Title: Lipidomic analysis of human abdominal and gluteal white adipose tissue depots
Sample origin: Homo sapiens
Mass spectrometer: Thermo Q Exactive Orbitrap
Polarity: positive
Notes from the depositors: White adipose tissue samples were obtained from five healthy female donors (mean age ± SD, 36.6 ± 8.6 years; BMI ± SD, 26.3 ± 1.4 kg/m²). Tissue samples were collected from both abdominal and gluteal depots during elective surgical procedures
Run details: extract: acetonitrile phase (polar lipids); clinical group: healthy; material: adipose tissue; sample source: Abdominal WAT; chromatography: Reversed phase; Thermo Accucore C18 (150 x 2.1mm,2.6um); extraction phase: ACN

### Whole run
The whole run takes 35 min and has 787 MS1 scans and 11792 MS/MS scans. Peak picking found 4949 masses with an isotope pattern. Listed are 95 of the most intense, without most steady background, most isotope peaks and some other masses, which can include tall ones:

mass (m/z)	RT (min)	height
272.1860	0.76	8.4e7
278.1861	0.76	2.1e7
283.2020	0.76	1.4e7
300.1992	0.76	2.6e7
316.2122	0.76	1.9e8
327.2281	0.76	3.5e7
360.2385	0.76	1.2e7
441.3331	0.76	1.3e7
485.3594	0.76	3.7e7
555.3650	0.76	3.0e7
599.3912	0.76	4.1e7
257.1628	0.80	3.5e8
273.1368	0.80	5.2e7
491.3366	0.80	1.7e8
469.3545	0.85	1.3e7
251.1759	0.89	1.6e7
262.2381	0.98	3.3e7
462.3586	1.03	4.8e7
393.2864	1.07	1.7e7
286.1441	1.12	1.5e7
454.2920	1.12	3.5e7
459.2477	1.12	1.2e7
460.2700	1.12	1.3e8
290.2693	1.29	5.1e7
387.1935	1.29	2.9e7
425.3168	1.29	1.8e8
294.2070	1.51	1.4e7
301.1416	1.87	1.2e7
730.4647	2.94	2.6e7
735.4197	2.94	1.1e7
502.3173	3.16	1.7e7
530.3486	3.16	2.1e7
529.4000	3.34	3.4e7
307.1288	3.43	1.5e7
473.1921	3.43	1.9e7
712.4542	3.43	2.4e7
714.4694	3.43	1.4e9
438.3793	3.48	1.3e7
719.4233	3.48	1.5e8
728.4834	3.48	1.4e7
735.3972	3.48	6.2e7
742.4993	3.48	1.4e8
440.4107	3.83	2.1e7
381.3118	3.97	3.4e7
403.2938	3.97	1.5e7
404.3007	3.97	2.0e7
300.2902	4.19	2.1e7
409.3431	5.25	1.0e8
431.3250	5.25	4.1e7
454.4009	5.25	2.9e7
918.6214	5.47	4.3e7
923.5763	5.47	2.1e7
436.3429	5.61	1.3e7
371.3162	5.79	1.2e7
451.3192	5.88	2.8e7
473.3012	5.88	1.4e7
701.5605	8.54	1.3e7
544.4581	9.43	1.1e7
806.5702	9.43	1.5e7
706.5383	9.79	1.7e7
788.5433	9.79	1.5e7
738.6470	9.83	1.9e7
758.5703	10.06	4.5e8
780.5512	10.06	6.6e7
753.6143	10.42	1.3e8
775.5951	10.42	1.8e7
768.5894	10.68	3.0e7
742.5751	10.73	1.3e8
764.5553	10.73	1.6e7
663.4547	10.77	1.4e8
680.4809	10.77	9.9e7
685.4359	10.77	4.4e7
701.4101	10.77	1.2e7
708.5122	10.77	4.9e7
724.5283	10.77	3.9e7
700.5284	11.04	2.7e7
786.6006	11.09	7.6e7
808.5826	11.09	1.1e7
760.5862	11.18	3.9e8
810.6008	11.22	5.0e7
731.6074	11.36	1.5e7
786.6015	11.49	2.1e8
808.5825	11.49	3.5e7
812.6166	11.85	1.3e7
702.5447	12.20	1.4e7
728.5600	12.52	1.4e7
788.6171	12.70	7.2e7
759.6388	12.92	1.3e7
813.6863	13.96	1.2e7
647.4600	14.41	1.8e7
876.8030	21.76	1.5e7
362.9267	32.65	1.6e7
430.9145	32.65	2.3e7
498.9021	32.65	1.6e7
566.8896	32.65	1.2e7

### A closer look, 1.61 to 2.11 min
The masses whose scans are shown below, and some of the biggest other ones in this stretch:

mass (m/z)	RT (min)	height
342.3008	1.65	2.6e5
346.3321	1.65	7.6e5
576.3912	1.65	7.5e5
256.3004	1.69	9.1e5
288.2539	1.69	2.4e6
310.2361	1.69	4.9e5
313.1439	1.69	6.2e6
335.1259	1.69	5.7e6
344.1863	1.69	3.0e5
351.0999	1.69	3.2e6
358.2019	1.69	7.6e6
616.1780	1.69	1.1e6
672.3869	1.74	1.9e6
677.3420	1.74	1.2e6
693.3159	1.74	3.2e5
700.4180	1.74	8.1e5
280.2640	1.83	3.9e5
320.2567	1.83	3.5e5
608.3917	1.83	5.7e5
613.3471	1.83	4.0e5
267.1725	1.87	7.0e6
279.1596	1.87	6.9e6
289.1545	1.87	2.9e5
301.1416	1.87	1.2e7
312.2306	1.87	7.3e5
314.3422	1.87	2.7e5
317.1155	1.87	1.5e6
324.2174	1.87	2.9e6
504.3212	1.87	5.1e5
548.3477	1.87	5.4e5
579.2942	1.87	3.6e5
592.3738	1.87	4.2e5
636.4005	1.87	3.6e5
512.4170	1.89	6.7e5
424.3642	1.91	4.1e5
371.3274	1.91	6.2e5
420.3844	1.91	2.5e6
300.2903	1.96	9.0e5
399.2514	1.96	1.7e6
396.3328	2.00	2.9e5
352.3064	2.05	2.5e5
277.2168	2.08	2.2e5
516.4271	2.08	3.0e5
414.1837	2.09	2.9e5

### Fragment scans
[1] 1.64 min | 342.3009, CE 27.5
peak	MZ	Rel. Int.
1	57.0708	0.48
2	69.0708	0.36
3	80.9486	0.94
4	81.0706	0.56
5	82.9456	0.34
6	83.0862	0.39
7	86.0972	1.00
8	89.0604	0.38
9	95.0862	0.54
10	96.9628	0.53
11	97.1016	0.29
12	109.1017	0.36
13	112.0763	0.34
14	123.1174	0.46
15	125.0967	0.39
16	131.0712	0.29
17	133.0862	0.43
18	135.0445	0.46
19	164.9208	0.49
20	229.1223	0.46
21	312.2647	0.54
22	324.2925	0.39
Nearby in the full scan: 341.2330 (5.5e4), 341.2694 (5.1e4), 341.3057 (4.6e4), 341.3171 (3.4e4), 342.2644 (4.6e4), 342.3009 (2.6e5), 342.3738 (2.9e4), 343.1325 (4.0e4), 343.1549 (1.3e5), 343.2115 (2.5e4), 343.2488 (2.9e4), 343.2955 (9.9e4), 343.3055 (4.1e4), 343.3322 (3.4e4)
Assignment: Composition C20H40NO3+; not identified further. Estimated probability 0.96.
Annotated peaks: 57.0708 C4H9+; 69.0708 C5H9+; 81.0706 C6H9+; 83.0862 C6H11+; 86.0972 C5H12N+; 95.0862 C7H11+; 97.1016 C7H13+; 109.1017 C8H13+; 112.0763 C6H10NO+; 123.1174 C9H15+; 125.0967 C8H13O+; 131.0712 C6H11O3+

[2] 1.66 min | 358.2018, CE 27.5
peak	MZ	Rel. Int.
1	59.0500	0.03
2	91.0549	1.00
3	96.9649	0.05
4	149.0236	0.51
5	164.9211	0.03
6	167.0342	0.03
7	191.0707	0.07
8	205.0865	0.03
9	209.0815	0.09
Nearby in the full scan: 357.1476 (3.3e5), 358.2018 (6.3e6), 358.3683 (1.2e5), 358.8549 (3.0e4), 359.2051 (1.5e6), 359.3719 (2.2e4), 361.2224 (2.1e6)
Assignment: Composition C21H28NO4+; not identified further. Estimated probability 1.00. Likely class: Benzene and substituted derivatives.
Annotated peaks: 91.0549 C7H7+; 149.0236 C8H5O3+; 191.0707 C11H11O3+ (loss of C10H17NO); 209.0815 C11H13O4+ (loss of C10H15N)

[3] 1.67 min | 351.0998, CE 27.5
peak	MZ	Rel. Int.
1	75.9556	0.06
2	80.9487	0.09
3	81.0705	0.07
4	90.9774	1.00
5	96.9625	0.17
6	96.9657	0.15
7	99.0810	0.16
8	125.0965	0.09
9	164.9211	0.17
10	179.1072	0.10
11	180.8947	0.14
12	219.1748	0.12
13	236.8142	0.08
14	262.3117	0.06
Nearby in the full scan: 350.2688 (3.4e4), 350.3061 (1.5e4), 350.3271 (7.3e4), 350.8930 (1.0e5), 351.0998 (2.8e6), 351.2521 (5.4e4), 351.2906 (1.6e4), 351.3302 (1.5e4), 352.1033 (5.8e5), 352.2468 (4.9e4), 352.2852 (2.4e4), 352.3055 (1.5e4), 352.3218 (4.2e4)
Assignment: Composition C19H20KO4+; not identified further. This ion alone may not settle the call. Some main peaks are unassigned, so the spectrum may be mixed.

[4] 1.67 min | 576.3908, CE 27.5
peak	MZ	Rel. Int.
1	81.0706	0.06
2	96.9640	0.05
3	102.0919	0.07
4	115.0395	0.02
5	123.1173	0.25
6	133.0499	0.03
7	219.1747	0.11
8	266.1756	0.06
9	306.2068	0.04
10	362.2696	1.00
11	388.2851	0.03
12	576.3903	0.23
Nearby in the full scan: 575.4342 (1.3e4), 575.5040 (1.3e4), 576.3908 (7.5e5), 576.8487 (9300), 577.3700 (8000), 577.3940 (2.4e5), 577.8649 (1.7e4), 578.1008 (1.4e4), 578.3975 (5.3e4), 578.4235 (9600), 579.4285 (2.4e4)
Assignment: Tentative composition C33H54NO7+. Estimated probability 0.62. Likely class: Benzene and substituted derivatives.
Annotated peaks: 81.0706 C6H9+; 102.0919 C5H12NO+; 123.1173 C9H15+; 219.1747 C15H23O+; 266.1756 C15H24NO3+; 362.2696 C22H36NO3+; 576.3903 C33H54NO7+ precursor

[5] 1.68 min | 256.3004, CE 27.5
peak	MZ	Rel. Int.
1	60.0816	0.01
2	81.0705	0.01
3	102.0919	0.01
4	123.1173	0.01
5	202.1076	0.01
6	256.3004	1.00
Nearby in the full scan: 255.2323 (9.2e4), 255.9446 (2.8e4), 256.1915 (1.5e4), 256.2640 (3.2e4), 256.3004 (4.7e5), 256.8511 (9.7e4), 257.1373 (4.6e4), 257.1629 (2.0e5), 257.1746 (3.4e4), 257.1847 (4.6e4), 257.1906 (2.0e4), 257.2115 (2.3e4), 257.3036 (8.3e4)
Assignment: Composition C17H38N+; not identified further.

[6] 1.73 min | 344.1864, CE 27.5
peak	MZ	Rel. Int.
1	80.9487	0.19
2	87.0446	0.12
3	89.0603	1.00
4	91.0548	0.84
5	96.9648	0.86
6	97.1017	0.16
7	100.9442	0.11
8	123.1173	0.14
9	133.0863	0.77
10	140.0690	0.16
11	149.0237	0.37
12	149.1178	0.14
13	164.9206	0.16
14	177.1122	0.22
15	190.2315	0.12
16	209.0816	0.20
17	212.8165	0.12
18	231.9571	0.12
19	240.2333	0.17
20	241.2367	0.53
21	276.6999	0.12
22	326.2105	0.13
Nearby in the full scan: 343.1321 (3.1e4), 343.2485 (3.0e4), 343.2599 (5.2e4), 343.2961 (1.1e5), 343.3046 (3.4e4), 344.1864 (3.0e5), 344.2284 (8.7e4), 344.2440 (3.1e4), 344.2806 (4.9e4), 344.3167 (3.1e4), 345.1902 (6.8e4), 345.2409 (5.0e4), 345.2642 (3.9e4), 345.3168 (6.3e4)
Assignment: Composition C20H26NO4+; not identified further. Estimated probability 1.00.
Annotated peaks: 87.0446 C4H7O2+; 91.0548 C7H7+; 97.1017 C7H13+; 123.1173 C9H15+; 149.0237 C8H5O3+ (loss of C12H21NO); 149.1178 C7H17O3+ (loss of C13H9NO); 209.0816 C11H13O4+ (loss of C9H13N)

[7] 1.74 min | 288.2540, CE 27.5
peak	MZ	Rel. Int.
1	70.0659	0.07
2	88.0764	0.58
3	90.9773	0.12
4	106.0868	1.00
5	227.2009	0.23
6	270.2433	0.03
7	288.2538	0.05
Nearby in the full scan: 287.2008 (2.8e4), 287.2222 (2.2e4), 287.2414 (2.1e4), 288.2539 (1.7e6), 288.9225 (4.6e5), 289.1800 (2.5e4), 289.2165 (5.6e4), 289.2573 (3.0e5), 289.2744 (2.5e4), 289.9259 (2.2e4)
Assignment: Neutral formula C16H33NO3 ([M+H]+); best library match Lauryl diethanolamide, SMILES C(CCCCCCCCCC)C(=O)N(CCO)CCO. Chain, branch and double-bond positions are not determined.
Annotated peaks: 70.0659 C4H8N+; 88.0764 C4H10NO+; 106.0868 C4H12NO2+ (loss of C12H22O); 227.2009 C14H27O2+ (loss of C2H7NO); 270.2433 C16H32NO2+ (loss of H2O); 288.2538 C16H34NO3+ precursor

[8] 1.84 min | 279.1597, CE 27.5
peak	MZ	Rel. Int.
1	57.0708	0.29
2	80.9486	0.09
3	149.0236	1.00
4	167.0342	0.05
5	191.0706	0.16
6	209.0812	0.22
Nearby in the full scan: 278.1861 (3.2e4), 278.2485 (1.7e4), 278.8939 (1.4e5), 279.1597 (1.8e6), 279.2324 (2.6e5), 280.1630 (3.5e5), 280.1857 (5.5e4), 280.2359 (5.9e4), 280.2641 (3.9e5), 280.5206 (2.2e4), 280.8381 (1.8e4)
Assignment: C16H23O4+; most likely C16H22O4 as [M+H]+. No structure assigned. Estimated probability 0.96.
Annotated peaks: 57.0708 C4H9+; 149.0236 C8H5O3+ (loss of C8H18O); 167.0342 C8H7O4+ (loss of C8H16); 191.0706 C11H11O3+ (loss of C5H12O); 209.0812 C11H13O4+ (loss of C5H10)
Possible structures for C16H22O4 [M+H]+ (probability): 2-O-pentan-2-yl 1-O-propyl benzene-1,2-dicarboxylate, CCCOC(=O)c1ccccc1C(=O)OC(C)CCC, p=0.06; Dibutyl phthalate, CCCCOC(=O)c1ccccc1C(=O)OCCCC, p=0.04; Diisobutyl phthalate, CC(C)COC(=O)c1ccccc1C(=O)OCC(C)C, p=0.03; not listed, p=0.87

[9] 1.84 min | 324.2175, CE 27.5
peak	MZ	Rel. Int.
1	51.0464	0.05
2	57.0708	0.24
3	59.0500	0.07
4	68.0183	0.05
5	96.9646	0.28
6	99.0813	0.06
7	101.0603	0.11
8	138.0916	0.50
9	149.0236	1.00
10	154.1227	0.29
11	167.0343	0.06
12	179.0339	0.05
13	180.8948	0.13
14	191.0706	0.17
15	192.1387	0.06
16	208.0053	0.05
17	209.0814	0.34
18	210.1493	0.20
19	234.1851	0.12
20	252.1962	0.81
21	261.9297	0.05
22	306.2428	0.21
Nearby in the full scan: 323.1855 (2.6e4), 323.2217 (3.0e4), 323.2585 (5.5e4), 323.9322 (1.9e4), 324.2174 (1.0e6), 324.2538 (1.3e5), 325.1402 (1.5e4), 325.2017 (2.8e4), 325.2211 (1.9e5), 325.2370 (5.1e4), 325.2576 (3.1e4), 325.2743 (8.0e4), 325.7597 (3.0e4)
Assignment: Composition C18H30NO4+; not identified further. Estimated probability 0.95.
Annotated peaks: 57.0708 C4H9+; 59.0500 C3H7O+; 99.0813 C6H11O+; 101.0603 C5H9O2+; 138.0916 C8H12NO+ (loss of C10H18O3); 149.0236 C8H5O3+; 154.1227 C9H16NO+ (loss of C9H14O3); 167.0343 C8H7O4+ (loss of C10H23N); 192.1387 C12H18NO+ (loss of C6H12O3); 209.0814 C11H13O4+ (loss of C7H17N); 210.1493 C12H20NO2+ (loss of C6H10O2); 252.1962 C15H26NO2+ (loss of C3H4O2)

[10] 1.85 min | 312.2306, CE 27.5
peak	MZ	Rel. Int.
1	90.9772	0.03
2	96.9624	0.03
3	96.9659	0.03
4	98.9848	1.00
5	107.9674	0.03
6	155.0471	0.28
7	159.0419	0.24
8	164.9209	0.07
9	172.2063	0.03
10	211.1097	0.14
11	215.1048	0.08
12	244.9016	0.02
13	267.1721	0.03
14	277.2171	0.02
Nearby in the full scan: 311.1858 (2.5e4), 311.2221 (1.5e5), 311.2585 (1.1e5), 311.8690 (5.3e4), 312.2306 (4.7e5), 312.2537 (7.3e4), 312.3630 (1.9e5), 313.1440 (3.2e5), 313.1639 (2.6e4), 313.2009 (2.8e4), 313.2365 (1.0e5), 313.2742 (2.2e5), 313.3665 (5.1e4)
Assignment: Composition C16H35KNO2+; not identified further. This ion alone may not settle the call. Estimated probability 0.92.
Annotated peaks: 98.9848 C2H4KO2+; 155.0471 C6H12KO2+ (loss of C10H23N); 211.1097 C10H20KO2+ (loss of C6H15N)

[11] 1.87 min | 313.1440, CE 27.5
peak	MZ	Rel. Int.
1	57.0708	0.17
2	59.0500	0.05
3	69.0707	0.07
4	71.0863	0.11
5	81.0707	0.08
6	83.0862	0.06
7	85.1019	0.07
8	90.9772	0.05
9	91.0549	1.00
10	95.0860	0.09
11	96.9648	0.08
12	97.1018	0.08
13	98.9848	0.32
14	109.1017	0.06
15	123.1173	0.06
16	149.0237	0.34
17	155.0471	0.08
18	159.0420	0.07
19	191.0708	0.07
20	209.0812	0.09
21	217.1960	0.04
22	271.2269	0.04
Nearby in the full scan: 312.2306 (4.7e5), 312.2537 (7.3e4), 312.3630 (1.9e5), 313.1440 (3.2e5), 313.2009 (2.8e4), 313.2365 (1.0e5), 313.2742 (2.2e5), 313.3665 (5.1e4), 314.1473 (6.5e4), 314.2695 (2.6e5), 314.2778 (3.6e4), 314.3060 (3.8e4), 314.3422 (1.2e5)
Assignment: Appears at about the same time as scan 3, and the two masses fit one molecule, C19H20O4, as [M+K]+ there and [M+H]+ here. [M+H]+ of C19H20O4: Benzyl butyl phthalate, CCCCOC(=O)c1ccccc1C(=O)OCc1ccccc1, or an isomer much like it. Estimated probability 0.93.
Annotated peaks: 57.0708 C4H9+; 59.0500 C3H7O+; 69.0707 C5H9+; 71.0863 C5H11+; 81.0707 C6H9+; 83.0862 C6H11+; 85.1019 C6H13+; 91.0549 C7H7+; 95.0860 C7H11+; 97.1018 C7H13+; 109.1017 C8H13+; 123.1173 C9H15+ (loss of C10H6O4); 149.0237 C8H5O3+ (loss of C11H16O); 191.0708 C11H11O3+ (loss of C8H10O); 209.0812 C11H13O4+ (loss of C8H8)
Possible structures for C19H20O4 [M+H]+ (probability): Benzyl butyl phthalate, CCCCOC(=O)c1ccccc1C(=O)OCc1ccccc1, p=0.48; not listed, p=0.52

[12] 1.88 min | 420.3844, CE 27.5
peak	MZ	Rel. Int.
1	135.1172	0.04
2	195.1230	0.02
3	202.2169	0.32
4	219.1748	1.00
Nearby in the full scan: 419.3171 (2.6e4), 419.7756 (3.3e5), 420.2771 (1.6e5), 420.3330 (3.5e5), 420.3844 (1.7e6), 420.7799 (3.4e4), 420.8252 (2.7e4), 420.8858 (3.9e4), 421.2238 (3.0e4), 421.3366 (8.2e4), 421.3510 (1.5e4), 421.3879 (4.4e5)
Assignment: Composition C27H50NO2+; not identified further. Estimated probability 0.98.
Annotated peaks: 202.2169 C12H28NO+; 219.1748 C15H23O+
Possible structures for C27H50NO2 [M]+ (probability): CCCCCCCCCOC[N+](C)(C)Cc1cc(C(C)(C)C)c(O)c(C(C)(C)C)c1, p=0.18; not listed, p=0.82

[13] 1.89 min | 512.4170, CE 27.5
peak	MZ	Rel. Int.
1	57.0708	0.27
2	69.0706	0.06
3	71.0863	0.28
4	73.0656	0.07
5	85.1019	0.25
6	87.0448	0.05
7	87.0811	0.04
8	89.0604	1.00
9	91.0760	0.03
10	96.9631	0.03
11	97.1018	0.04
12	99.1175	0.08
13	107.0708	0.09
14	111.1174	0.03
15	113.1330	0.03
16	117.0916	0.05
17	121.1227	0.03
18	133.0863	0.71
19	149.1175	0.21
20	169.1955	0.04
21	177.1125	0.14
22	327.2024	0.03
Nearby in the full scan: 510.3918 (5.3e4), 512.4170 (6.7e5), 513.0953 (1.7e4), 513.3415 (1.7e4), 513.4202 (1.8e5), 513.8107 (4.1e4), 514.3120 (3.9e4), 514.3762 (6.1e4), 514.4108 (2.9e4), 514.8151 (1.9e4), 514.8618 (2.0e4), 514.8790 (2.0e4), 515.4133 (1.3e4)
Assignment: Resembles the [M+NH4]+ spectrum of Polidocanol (CCCCCCCCCCCCOCCOCCOCCOCCOCCOCCOCCOCCOCCO, m/z 600.4681); the precursor differs by -C4H8O2. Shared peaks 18, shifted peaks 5. Likely C26H54O8, observed as [M+NH4]+. The scaffold is a hypothesis.
Annotated peaks: 57.0708 C4H9+; 69.0706 C5H9+; 71.0863 C5H11+; 73.0656 C4H9O+; 85.1019 C6H13+; 87.0448 C4H7O2+; 89.0604 C4H9O2+; 91.0760 C4H11O2+; 97.1018 C7H13+; 99.1175 C7H15+; 107.0708 C4H11O3+; 111.1174 C8H15+; 113.1330 C8H17+; 117.0916 C6H13O2+; 133.0863 C6H13O3+; 169.1955 C12H25+; 177.1125 C8H17O4+; 327.2024 C14H31O8+ (loss of C12H27N)

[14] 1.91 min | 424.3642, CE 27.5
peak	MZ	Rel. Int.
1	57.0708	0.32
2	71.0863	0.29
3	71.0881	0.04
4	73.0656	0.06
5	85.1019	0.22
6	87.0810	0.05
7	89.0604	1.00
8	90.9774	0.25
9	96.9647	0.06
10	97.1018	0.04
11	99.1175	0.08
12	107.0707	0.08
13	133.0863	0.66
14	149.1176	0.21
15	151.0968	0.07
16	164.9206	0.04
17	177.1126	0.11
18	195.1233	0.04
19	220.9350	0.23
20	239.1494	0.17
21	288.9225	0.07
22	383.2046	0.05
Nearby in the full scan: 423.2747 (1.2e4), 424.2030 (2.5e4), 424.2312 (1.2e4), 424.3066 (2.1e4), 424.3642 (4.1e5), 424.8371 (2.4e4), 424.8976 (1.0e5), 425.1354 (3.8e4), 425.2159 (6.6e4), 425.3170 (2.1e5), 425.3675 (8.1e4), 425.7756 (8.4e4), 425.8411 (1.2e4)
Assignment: [M+NH4]+ of C22H46O6: Laureth-5, CCCCCCCCCCCCOCCOCCOCCOCCOCCO, or an isomer much like it. Estimated probability 0.90. Likely class: Organooxygen compounds.
Annotated peaks: 57.0708 C4H9+; 71.0863 C5H11+; 73.0656 C4H9O+; 85.1019 C6H13+; 87.0810 C5H11O+; 97.1018 C7H13+; 99.1175 C7H15+; 107.0707 C4H11O3+; 149.1176 C7H17O3+; 151.0968 C6H15O4+; 239.1494 C10H23O6+ (loss of C12H27N)
Possible structures for C22H46O6 [M+NH4]+ (probability): Laureth-5, CCCCCCCCCCCCOCCOCCOCCOCCOCCO, p=0.33; CCCCCC(C)CCCCCOCCOCCOCCOCCOCCO, p=0.07; CCCCCCCCC(C)CCOCCOCCOCCOCCOCCO, p=0.06; CCCCCCC(C)CCCCOCCOCCOCCOCCOCCO, p=0.03; not listed, p=0.51

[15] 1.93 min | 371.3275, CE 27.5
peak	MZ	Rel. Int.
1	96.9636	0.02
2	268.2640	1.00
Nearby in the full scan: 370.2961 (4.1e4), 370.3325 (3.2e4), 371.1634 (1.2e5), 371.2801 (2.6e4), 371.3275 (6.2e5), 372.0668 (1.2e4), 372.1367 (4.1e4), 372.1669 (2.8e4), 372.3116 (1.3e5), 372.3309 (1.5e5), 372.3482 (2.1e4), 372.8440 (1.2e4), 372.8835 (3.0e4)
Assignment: Composition C21H43N2O3+; not identified further. Estimated probability 0.99. Likely class: Carboxylic acids and derivatives.
Annotated peaks: 268.2640 C17H34NO+ (loss of C4H9NO2)

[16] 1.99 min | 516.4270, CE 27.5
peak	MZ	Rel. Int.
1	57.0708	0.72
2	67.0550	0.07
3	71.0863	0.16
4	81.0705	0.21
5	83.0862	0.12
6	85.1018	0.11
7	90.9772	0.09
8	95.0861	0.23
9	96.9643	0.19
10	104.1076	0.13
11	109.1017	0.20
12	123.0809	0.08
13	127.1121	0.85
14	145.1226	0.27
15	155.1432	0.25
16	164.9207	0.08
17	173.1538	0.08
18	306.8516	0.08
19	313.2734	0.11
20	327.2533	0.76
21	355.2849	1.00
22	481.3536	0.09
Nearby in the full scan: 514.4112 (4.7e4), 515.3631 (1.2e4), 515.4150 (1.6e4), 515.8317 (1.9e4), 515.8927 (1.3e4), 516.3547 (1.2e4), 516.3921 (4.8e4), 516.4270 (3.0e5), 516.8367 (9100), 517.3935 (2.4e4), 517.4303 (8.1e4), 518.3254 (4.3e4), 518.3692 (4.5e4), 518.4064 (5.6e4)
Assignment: C29H58NO6+; most likely C29H54O6 as [M+NH4]+. No structure assigned. Estimated probability 0.97. Likely class: Glycerolipids.
Annotated peaks: 57.0708 C4H9+; 67.0550 C5H7+; 71.0863 C5H11+; 81.0705 C6H9+; 83.0862 C6H11+; 85.1018 C6H13+; 95.0861 C7H11+; 109.1017 C8H13+; 123.0809 C8H11O+; 127.1121 C8H15O+; 145.1226 C8H17O2+; 155.1432 C10H19O+; 173.1538 C10H21O2+; 355.2849 C21H39O4+ (loss of C8H19NO2)

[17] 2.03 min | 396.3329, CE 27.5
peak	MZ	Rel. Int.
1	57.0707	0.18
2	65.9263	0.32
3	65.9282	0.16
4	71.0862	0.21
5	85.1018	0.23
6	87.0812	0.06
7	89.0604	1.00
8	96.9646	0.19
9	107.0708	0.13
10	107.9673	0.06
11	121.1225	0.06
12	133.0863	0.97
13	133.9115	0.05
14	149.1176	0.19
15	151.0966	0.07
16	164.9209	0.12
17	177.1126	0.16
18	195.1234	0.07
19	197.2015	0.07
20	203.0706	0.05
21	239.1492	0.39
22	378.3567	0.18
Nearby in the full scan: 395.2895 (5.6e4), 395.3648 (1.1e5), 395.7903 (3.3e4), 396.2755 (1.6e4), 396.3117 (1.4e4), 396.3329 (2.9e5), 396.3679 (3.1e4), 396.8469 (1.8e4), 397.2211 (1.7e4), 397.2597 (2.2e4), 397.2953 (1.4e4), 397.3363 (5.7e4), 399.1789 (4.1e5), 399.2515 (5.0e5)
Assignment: C20H46NO6+; most likely C20H42O6 as [M+NH4]+. No structure assigned. Estimated probability 0.95.
Annotated peaks: 57.0707 C4H9+; 71.0862 C5H11+; 85.1018 C6H13+; 87.0812 C5H11O+; 89.0604 C4H9O2+; 107.0708 C4H11O3+; 133.0863 C6H13O3+; 149.1176 C7H17O3+; 151.0966 C6H15O4+; 177.1126 C8H17O4+; 195.1234 C8H19O5+; 239.1492 C10H23O6+ (loss of C10H23N)
Possible structures for C20H42O6 [M+NH4]+ (probability): 2-[2-[2-[2-(2-decoxyethoxy)ethoxy]ethoxy]ethoxy]ethanol, CCCCCCCCCCOCCOCCOCCOCCOCCO, p=0.40; CCCCCCCCC(C)OCCOCCOCCOCCOCCO, p=0.11; CCCCCCCC(CC)OCCOCCOCCOCCOCCO, p=0.06; not listed, p=0.43

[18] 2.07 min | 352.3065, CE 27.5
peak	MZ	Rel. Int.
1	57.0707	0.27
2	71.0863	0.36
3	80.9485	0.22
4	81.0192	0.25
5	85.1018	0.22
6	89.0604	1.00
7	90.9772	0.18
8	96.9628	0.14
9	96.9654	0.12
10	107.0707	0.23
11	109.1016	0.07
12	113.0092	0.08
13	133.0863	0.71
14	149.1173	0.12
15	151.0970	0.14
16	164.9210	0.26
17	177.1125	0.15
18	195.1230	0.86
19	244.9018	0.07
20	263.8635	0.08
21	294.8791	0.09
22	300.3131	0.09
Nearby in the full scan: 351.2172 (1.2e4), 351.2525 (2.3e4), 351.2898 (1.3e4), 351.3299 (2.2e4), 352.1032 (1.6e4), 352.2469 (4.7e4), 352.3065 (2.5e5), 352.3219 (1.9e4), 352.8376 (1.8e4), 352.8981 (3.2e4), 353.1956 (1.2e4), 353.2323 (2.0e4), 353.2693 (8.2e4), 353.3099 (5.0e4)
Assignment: C18H42NO5+; most likely C18H38O5 as [M+NH4]+. No structure assigned. Estimated probability 0.93. Likely class: Organooxygen compounds.
Annotated peaks: 57.0707 C4H9+; 71.0863 C5H11+; 85.1018 C6H13+; 107.0707 C4H11O3+; 109.1016 C8H13+; 149.1173 C7H17O3+; 151.0970 C6H15O4+; 195.1230 C8H19O5+ (loss of C10H23N)
Possible structures for C18H38O5 [M+NH4]+ (probability): 2-[2-[2-(2-decoxyethoxy)ethoxy]ethoxy]ethanol, CCCCCCCCCCOCCOCCOCCOCCO, p=0.45; 2-[2-[2-(2-decan-2-yloxyethoxy)ethoxy]ethoxy]ethanol, CCCCCCCCC(C)OCCOCCOCCOCCO, p=0.14; not listed, p=0.41

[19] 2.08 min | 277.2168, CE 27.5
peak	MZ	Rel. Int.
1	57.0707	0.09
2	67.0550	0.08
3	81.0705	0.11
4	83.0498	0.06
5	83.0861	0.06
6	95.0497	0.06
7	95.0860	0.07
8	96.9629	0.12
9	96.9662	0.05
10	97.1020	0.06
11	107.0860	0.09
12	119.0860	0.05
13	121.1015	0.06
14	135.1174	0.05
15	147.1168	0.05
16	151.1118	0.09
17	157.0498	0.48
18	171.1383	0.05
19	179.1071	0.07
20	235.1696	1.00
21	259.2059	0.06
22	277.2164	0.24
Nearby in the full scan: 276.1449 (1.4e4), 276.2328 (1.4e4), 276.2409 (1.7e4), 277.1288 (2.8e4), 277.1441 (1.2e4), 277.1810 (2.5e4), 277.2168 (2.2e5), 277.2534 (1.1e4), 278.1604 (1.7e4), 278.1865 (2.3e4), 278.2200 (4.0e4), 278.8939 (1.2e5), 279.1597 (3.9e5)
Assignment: Composition C18H29O2+; not identified further. Estimated probability 1.00.
Annotated peaks: 57.0707 C4H9+; 67.0550 C5H7+; 81.0705 C6H9+ (loss of C12H20O2); 83.0498 C5H7O+ (loss of C13H22O); 83.0861 C6H11+ (loss of C12H18O2); 95.0497 C6H7O+ (loss of C12H22O); 95.0860 C7H11+ (loss of C11H18O2); 97.1020 C7H13+ (loss of C11H16O2); 107.0860 C8H11+ (loss of C10H18O2); 119.0860 C9H11+ (loss of C9H18O2); 121.1015 C9H13+ (loss of C9H16O2); 135.1174 C10H15+ (loss of C8H14O2); 147.1168 C11H15+ (loss of C7H14O2); 151.1118 C10H15O+ (loss of C8H14O); 171.1383 C10H19O2+ (loss of C8H10); 179.1071 C11H15O2+ (loss of C7H14); 235.1696 C15H23O2+ (loss of C3H6); 259.2059 C18H27O+ (loss of H2O); 277.2164 C18H29O2+ precursor

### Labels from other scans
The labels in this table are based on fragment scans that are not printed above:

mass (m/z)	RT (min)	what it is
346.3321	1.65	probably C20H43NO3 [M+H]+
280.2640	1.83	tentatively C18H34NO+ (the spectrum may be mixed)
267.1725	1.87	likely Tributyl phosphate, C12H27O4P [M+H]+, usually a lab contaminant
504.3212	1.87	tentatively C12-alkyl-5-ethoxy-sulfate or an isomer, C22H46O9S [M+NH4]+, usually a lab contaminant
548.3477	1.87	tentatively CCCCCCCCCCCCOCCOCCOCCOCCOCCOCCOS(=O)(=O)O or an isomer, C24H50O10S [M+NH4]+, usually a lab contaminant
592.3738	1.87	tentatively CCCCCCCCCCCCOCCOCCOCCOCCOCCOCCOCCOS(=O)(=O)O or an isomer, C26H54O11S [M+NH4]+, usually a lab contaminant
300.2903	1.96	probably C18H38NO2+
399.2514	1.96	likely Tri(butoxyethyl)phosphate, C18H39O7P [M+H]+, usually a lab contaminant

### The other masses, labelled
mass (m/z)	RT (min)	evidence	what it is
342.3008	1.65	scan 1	C20H40NO3+
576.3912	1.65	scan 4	tentatively C33H54NO7+
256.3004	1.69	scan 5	probably C17H38N+
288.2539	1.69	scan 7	putatively Lauryl diethanolamide or an isomer, C16H33NO3 [M+H]+, usually a lab contaminant
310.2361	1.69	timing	probably [M+Na]+ of the molecule that gives 288.2539 (putatively Lauryl diethanolamide or an isomer), usually a lab contaminant
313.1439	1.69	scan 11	Benzyl butyl phthalate or an isomer, C19H20O4 [M+H]+, usually a lab contaminant
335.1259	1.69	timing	probably [M+Na]+ of the molecule that gives 313.1439 (Benzyl butyl phthalate or an isomer), usually a lab contaminant
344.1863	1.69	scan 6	C20H26NO4+
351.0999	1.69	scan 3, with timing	probably [M+K]+ of the molecule that gives 313.1439 (Benzyl butyl phthalate or an isomer), usually a lab contaminant
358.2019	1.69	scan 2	C21H28NO4+
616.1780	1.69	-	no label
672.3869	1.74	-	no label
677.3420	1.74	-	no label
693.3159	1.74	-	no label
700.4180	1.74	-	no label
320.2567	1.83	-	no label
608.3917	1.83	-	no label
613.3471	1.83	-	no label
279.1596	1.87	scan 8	probably C16H22O4 [M+H]+
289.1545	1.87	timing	probably [M+Na]+ of the molecule that gives 267.1725 (likely Tributyl phosphate), usually a lab contaminant
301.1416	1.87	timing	probably [M+Na]+ of the molecule that gives 279.1596 (C16H22O4)
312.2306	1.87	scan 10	probably C16H35KNO2+
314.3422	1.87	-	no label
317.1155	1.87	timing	probably [M+K]+ of the molecule that gives 279.1596 (C16H22O4)
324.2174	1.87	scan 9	C18H30NO4+
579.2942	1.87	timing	probably [2M+Na]+ of the molecule that gives 279.1596 (C16H22O4)
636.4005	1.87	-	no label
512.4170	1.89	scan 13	probably C26H54O8 [M+NH4]+
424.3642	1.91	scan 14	Laureth-5 or an isomer, C22H46O6 [M+NH4]+, usually a lab contaminant
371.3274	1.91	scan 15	C21H43N2O3+
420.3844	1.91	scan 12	C27H50NO2+
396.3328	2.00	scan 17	probably C20H42O6 [M+NH4]+
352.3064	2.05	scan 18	probably C18H38O5 [M+NH4]+
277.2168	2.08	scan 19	C18H29O2+
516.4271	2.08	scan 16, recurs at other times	probably C29H54O6 [M+NH4]+ (perhaps background, or a peak's tail)
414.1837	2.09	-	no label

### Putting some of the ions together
- At 1.69 min, 3 masses probably come from one molecule, Benzyl butyl phthalate or an isomer (C19H20O4), usually a lab contaminant: 313.1439 [M+H]+, 335.1259 [M+Na]+ and 351.0999 [M+K]+.
- At 1.69 min, 2 masses probably come from one molecule, putatively Lauryl diethanolamide or an isomer (C16H33NO3), usually a lab contaminant: 288.2539 [M+H]+ and 310.2361 [M+Na]+.
- At 1.87 min, 2 masses probably come from one molecule, likely Tributyl phosphate (C12H27O4P), usually a lab contaminant: 267.1725 [M+H]+ and 289.1545 [M+Na]+.
- At 1.87 min, 4 masses probably come from one molecule, C16H22O4: 279.1596 [M+H]+, 301.1416 [M+Na]+, 317.1155 [M+K]+ and 579.2942 [2M+Na]+.